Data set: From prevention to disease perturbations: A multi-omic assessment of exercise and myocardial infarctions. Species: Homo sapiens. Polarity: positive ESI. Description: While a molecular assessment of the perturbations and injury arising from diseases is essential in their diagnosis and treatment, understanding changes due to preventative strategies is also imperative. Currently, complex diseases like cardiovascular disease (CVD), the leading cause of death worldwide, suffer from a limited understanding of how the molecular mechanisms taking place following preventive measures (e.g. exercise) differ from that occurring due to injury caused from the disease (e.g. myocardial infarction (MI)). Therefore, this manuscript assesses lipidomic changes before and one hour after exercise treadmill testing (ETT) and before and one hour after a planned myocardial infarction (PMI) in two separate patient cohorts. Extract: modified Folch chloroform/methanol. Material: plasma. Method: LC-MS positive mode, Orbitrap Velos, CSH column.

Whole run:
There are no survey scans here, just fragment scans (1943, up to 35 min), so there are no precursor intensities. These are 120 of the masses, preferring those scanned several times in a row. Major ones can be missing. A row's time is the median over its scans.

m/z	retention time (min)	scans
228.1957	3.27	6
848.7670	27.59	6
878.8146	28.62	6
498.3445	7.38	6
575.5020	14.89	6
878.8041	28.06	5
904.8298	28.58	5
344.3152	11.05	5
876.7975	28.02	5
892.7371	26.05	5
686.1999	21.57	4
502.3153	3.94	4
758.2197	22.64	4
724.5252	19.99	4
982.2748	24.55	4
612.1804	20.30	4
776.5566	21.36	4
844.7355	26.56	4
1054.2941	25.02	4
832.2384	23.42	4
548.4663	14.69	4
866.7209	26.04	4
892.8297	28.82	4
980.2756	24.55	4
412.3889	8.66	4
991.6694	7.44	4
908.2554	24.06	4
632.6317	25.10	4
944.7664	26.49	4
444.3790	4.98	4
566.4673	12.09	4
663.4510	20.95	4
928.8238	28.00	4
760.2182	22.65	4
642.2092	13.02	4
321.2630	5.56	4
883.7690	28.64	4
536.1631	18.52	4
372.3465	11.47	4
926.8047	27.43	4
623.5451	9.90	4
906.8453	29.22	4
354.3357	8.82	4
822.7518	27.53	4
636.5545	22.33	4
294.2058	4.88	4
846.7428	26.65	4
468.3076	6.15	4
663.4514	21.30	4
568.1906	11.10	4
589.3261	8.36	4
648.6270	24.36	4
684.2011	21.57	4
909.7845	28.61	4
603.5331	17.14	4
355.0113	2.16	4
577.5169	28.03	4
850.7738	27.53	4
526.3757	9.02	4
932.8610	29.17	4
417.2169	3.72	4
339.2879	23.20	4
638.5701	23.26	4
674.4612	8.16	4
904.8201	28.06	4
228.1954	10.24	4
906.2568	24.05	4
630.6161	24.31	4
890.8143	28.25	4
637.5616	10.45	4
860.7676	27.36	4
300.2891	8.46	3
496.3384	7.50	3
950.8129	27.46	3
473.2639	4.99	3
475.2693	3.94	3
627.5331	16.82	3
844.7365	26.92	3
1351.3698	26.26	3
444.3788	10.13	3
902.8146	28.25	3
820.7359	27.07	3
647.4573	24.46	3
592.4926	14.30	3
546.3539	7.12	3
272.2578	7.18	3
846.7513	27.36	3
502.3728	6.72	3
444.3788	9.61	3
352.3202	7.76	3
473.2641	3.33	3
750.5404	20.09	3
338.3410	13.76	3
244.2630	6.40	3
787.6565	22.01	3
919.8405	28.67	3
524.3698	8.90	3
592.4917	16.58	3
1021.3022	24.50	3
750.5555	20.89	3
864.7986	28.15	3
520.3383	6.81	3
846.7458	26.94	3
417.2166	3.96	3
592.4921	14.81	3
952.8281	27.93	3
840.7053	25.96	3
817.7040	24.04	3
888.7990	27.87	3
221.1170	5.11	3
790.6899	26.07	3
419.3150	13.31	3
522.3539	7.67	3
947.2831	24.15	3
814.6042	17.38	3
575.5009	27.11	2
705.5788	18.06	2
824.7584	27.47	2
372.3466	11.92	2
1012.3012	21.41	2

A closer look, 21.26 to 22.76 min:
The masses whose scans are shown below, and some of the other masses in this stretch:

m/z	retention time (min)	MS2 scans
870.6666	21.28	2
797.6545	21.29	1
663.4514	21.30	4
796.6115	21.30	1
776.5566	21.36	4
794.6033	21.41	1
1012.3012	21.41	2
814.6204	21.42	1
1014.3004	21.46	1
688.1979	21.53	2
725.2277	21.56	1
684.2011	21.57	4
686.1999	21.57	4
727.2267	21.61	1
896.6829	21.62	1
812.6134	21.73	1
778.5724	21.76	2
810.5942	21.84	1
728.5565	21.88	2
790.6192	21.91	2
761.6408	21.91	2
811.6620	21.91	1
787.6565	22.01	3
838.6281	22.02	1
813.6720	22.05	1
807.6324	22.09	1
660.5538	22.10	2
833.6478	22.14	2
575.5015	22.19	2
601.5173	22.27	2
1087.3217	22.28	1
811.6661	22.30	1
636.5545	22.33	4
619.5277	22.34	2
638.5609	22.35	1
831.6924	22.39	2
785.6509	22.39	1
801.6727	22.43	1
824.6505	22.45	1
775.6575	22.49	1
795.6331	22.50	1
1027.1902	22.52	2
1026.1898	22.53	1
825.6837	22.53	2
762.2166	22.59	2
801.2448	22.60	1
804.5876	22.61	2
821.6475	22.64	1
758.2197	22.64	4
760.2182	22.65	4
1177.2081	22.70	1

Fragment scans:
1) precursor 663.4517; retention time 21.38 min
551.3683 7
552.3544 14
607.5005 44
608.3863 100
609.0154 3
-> Composition C42H64O4P+; not identified further. A better scan would help confirm this. Some main peaks are unassigned, so the spectrum may be mixed.

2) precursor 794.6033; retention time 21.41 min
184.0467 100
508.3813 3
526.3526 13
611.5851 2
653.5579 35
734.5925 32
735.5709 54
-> Ion formula probably C46H85NO7P+.

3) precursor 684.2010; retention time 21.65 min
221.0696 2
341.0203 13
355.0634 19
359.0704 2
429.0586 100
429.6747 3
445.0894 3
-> Likely siloxane background ion. A better scan would help confirm this.

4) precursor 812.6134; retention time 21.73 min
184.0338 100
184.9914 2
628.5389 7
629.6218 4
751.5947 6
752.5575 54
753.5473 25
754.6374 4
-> Ion formula probably C46H87NO8P+. A better scan would help confirm this.

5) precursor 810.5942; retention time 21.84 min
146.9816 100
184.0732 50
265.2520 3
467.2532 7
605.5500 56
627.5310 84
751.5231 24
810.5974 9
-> Composition C44H86NNaO8P+; not identified further. A better scan would help confirm this.
Peak formulas, by exact mass: 810.5974 C44H86NNaO8P+ precursor | 751.5231 C41H77NaO8P+ (C3H9N lost) | 627.5310 C39H72NaO4+ | 605.5500 C39H73O4+ | 467.2532 C23H41NaO6P+ | 146.9816 C2H5NaO4P+

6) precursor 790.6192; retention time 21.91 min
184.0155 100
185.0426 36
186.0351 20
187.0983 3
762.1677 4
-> Ion formula probably C44H87NO8P+. What was isolated is the M+2 isotope of that ion.

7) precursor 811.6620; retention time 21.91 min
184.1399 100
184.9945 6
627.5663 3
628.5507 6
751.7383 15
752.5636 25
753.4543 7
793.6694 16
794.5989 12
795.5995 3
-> Ion formula probably C47H92N2O6P+. A better scan would help confirm this. Some main peaks are unassigned, so the spectrum may be mixed.

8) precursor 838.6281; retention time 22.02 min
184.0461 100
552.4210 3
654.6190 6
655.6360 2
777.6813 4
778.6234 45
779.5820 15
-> Ion formula probably C48H89NO8P+. A better scan would help confirm this.

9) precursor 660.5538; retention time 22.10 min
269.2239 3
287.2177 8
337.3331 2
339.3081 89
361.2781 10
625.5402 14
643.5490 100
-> Composition C41H74NO5+; not identified further. A better scan would help confirm this.

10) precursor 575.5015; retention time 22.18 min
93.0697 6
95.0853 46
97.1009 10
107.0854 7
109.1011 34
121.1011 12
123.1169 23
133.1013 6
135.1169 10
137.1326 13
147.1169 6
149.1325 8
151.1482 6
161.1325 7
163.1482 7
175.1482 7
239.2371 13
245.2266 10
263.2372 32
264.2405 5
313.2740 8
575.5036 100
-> Composition C37H67O4+; not identified further. Likely class: Glycerolipids.
Peak formulas, by exact mass: 575.5036 C37H67O4+ precursor | 313.2740 C19H37O3+ | 263.2372 C18H31O+ | 245.2266 C18H29+ | 239.2371 C16H31O+ | 175.1482 C13H19+ | 163.1482 C12H19+ | 161.1325 C12H17+ | 151.1482 C11H19+ | 149.1325 C11H17+ | 147.1169 C11H15+ | 137.1326 C10H17+ | 135.1169 C10H15+ | 133.1013 C10H13+ | 123.1169 C9H15+ | 121.1011 C9H13+ | 109.1011 C8H13+ | 107.0854 C8H11+ | 97.1009 C7H13+ | 95.0853 C7H11+ | 93.0697 C7H9+

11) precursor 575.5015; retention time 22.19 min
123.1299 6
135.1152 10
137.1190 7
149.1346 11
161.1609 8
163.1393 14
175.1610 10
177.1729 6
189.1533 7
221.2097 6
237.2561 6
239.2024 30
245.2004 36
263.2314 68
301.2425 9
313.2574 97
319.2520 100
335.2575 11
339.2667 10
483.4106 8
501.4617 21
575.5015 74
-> Ion formula probably C37H67O4+. A better scan would help confirm this. Some main peaks are unassigned, so the spectrum may be mixed.

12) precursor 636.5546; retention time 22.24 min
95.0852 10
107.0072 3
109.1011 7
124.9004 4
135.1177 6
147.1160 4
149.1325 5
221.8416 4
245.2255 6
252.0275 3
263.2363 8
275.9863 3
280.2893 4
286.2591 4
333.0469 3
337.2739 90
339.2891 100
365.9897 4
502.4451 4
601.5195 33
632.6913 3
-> Lipid: DG 18:1_18:2 (C39H70O5, [M+NH4]+).
Peak formulas, by exact mass: 601.5195 C39H69O4+ (H2O + NH3 lost) | 339.2891 C21H39O3+ | 337.2739 C21H37O3+ | 263.2363 C18H31O+ | 245.2255 C18H29+ | 149.1325 C11H17+ | 109.1011 C8H13+ | 95.0852 C7H11+

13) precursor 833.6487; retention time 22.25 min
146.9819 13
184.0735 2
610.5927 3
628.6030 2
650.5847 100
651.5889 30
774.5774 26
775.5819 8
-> Ion C47H91N2NaO6P+, likely [M+Na]+ of C47H91N2O6P; structure open. Likely class: Sphingolipids.
Peak formulas, by exact mass: 774.5774 C44H82NNaO6P+ (C3H9N lost) | 146.9819 C2H5NaO4P+

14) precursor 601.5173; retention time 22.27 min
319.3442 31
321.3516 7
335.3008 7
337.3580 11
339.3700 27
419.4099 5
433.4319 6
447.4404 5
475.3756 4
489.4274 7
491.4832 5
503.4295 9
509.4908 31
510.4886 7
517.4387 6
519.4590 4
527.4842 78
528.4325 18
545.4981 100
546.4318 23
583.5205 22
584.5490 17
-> Ion formula probably C39H69O4+.

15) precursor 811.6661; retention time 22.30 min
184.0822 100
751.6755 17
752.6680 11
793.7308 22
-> Ion formula probably C47H92N2O6P+. A better scan would help confirm this.

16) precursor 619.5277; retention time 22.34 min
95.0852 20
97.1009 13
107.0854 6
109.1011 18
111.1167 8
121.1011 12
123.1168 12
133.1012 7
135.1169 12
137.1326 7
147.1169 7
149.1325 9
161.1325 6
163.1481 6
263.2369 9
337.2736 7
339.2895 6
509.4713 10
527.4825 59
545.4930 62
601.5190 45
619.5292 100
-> Ion C39H71O5+, likely [M+H]+ of C39H70O5; structure open.
Peak formulas, by exact mass: 619.5292 C39H71O5+ precursor | 601.5190 C39H69O4+ (H2O lost) | 545.4930 C36H65O3+ (C3H6O2 lost) | 527.4825 C36H63O2+ (C3H8O3 lost) | 509.4713 C36H61O+ | 339.2895 C21H39O3+ | 337.2736 C21H37O3+ | 263.2369 C18H31O+ | 163.1481 C12H19+ | 161.1325 C12H17+ | 149.1325 C11H17+ | 147.1169 C11H15+ | 137.1326 C10H17+ | 135.1169 C10H15+ | 133.1012 C10H13+ | 123.1168 C9H15+ | 121.1011 C9H13+ | 111.1167 C8H15+ | 109.1011 C8H13+ | 107.0854 C8H11+ | 97.1009 C7H13+ | 95.0852 C7H11+

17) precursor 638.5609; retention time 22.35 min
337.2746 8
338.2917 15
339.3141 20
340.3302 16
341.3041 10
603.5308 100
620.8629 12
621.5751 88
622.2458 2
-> Ion formula probably C39H74NO5+. What was isolated is the M+2 isotope of that ion.

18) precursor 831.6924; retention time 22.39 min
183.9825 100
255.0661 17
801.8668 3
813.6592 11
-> Ion formula probably C47H96N2O7P+. A better scan would help confirm this.

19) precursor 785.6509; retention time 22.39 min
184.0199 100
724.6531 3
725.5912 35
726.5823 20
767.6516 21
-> Ion formula probably C45H90N2O6P+. A better scan would help confirm this.

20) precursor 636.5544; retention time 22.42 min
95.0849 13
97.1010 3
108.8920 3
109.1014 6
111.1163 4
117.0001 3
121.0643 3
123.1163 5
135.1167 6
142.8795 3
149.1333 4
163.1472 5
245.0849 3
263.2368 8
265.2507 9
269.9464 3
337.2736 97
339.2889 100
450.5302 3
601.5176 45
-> Lipid: DG 18:1_18:2 (C39H70O5, [M+NH4]+).
Peak formulas, by exact mass: 601.5176 C39H69O4+ (H2O + NH3 lost) | 339.2889 C21H39O3+ | 337.2736 C21H37O3+ | 263.2368 C18H31O+ | 163.1472 C12H19+ | 135.1167 C10H15+ | 123.1163 C9H15+ | 109.1014 C8H13+ | 95.0849 C7H11+

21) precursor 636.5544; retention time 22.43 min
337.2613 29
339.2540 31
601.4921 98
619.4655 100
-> Composition C39H74NO5+; not identified further. A better scan would help confirm this. Some main peaks are unassigned, so the spectrum may be mixed.

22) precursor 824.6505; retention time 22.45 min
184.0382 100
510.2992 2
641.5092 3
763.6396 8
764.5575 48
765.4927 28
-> Ion formula probably C48H91NO7P+. Likely class: Glycerophospholipids.
Peak formulas, by exact mass: 184.0382 C11H6NO2+

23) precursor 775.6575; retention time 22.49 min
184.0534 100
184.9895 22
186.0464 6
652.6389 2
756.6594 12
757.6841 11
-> Ion formula probably C44H90N2O6P+. What was isolated is the M+2 isotope of that ion.

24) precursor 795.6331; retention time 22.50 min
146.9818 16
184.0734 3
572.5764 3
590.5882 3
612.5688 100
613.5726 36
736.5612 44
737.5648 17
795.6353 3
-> Ion C44H89N2NaO6P+, likely [M+Na]+ of C44H89N2O6P; structure open. Likely class: Sphingolipids.
Peak formulas, by exact mass: 795.6353 C44H89N2NaO6P+ precursor | 736.5612 C41H80NNaO6P+ (C3H9N lost) | 146.9818 C2H5NaO4P+

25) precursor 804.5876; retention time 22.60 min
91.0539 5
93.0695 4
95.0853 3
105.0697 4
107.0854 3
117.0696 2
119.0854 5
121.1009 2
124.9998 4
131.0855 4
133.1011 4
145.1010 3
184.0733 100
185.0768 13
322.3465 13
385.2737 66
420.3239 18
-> Composition C47H83NO7P+; not identified further. Likely class: Glycerophospholipids.
Peak formulas, by exact mass: 385.2737 C25H37O3+ | 322.3465 C22H44N+ | 184.0733 C5H15NO4P+ | 124.9998 C2H6O4P+ | 119.0854 C9H11+ | 93.0695 C7H9+ | 91.0539 C7H7+

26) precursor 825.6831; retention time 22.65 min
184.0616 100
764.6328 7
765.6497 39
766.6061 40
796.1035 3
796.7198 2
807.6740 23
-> Composition C48H94N2O6P+; not identified further. A better scan would help confirm this.

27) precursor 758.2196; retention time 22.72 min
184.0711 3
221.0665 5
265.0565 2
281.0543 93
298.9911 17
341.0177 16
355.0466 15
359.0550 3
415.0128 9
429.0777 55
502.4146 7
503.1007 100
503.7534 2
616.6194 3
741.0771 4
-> Likely siloxane background ion.

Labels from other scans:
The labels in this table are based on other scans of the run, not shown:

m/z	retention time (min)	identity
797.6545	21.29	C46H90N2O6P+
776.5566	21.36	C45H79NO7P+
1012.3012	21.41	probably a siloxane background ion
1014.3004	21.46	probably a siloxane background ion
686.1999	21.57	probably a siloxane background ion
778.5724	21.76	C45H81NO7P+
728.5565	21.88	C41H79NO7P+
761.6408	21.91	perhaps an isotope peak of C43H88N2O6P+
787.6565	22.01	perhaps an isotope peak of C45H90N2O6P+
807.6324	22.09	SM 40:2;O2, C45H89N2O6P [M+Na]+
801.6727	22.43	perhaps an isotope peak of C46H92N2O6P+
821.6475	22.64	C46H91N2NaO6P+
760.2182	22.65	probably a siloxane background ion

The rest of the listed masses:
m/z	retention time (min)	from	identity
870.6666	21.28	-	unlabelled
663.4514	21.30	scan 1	probably C42H64O4P+ (the spectrum may be mixed)
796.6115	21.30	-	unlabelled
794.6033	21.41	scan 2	tentatively C46H85NO7P+
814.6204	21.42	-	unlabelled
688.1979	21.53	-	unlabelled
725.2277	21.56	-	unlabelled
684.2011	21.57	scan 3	probably a siloxane background ion
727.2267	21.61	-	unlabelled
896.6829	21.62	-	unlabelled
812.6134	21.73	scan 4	tentatively C46H87NO8P+
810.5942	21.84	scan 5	probably C44H86NNaO8P+
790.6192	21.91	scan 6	perhaps an isotope peak of C44H87NO8P+
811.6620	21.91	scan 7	tentatively C47H92N2O6P+ (the spectrum may be mixed)
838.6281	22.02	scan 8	tentatively C48H89NO8P+
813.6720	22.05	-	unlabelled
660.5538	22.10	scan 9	probably C41H74NO5+
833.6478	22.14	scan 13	probably C47H91N2O6P [M+Na]+
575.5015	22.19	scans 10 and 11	C37H67O4+
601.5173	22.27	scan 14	tentatively C39H69O4+
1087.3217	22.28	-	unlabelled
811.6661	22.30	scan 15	tentatively C47H92N2O6P+
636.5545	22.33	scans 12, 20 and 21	DG 18:1_18:2, C39H70O5 [M+NH4]+
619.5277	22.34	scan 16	probably C39H70O5 [M+H]+
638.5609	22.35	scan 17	perhaps an isotope peak of C39H74NO5+
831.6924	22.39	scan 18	tentatively C47H96N2O7P+
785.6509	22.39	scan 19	tentatively C45H90N2O6P+
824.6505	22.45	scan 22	tentatively C48H91NO7P+
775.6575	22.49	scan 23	perhaps an isotope peak of C44H90N2O6P+
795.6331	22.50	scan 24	probably C44H89N2O6P [M+Na]+
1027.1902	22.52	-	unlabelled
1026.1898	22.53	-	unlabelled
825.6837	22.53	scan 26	probably C48H94N2O6P+
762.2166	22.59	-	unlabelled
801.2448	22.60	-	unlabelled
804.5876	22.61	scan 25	C47H83NO7P+
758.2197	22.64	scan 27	probably a siloxane background ion
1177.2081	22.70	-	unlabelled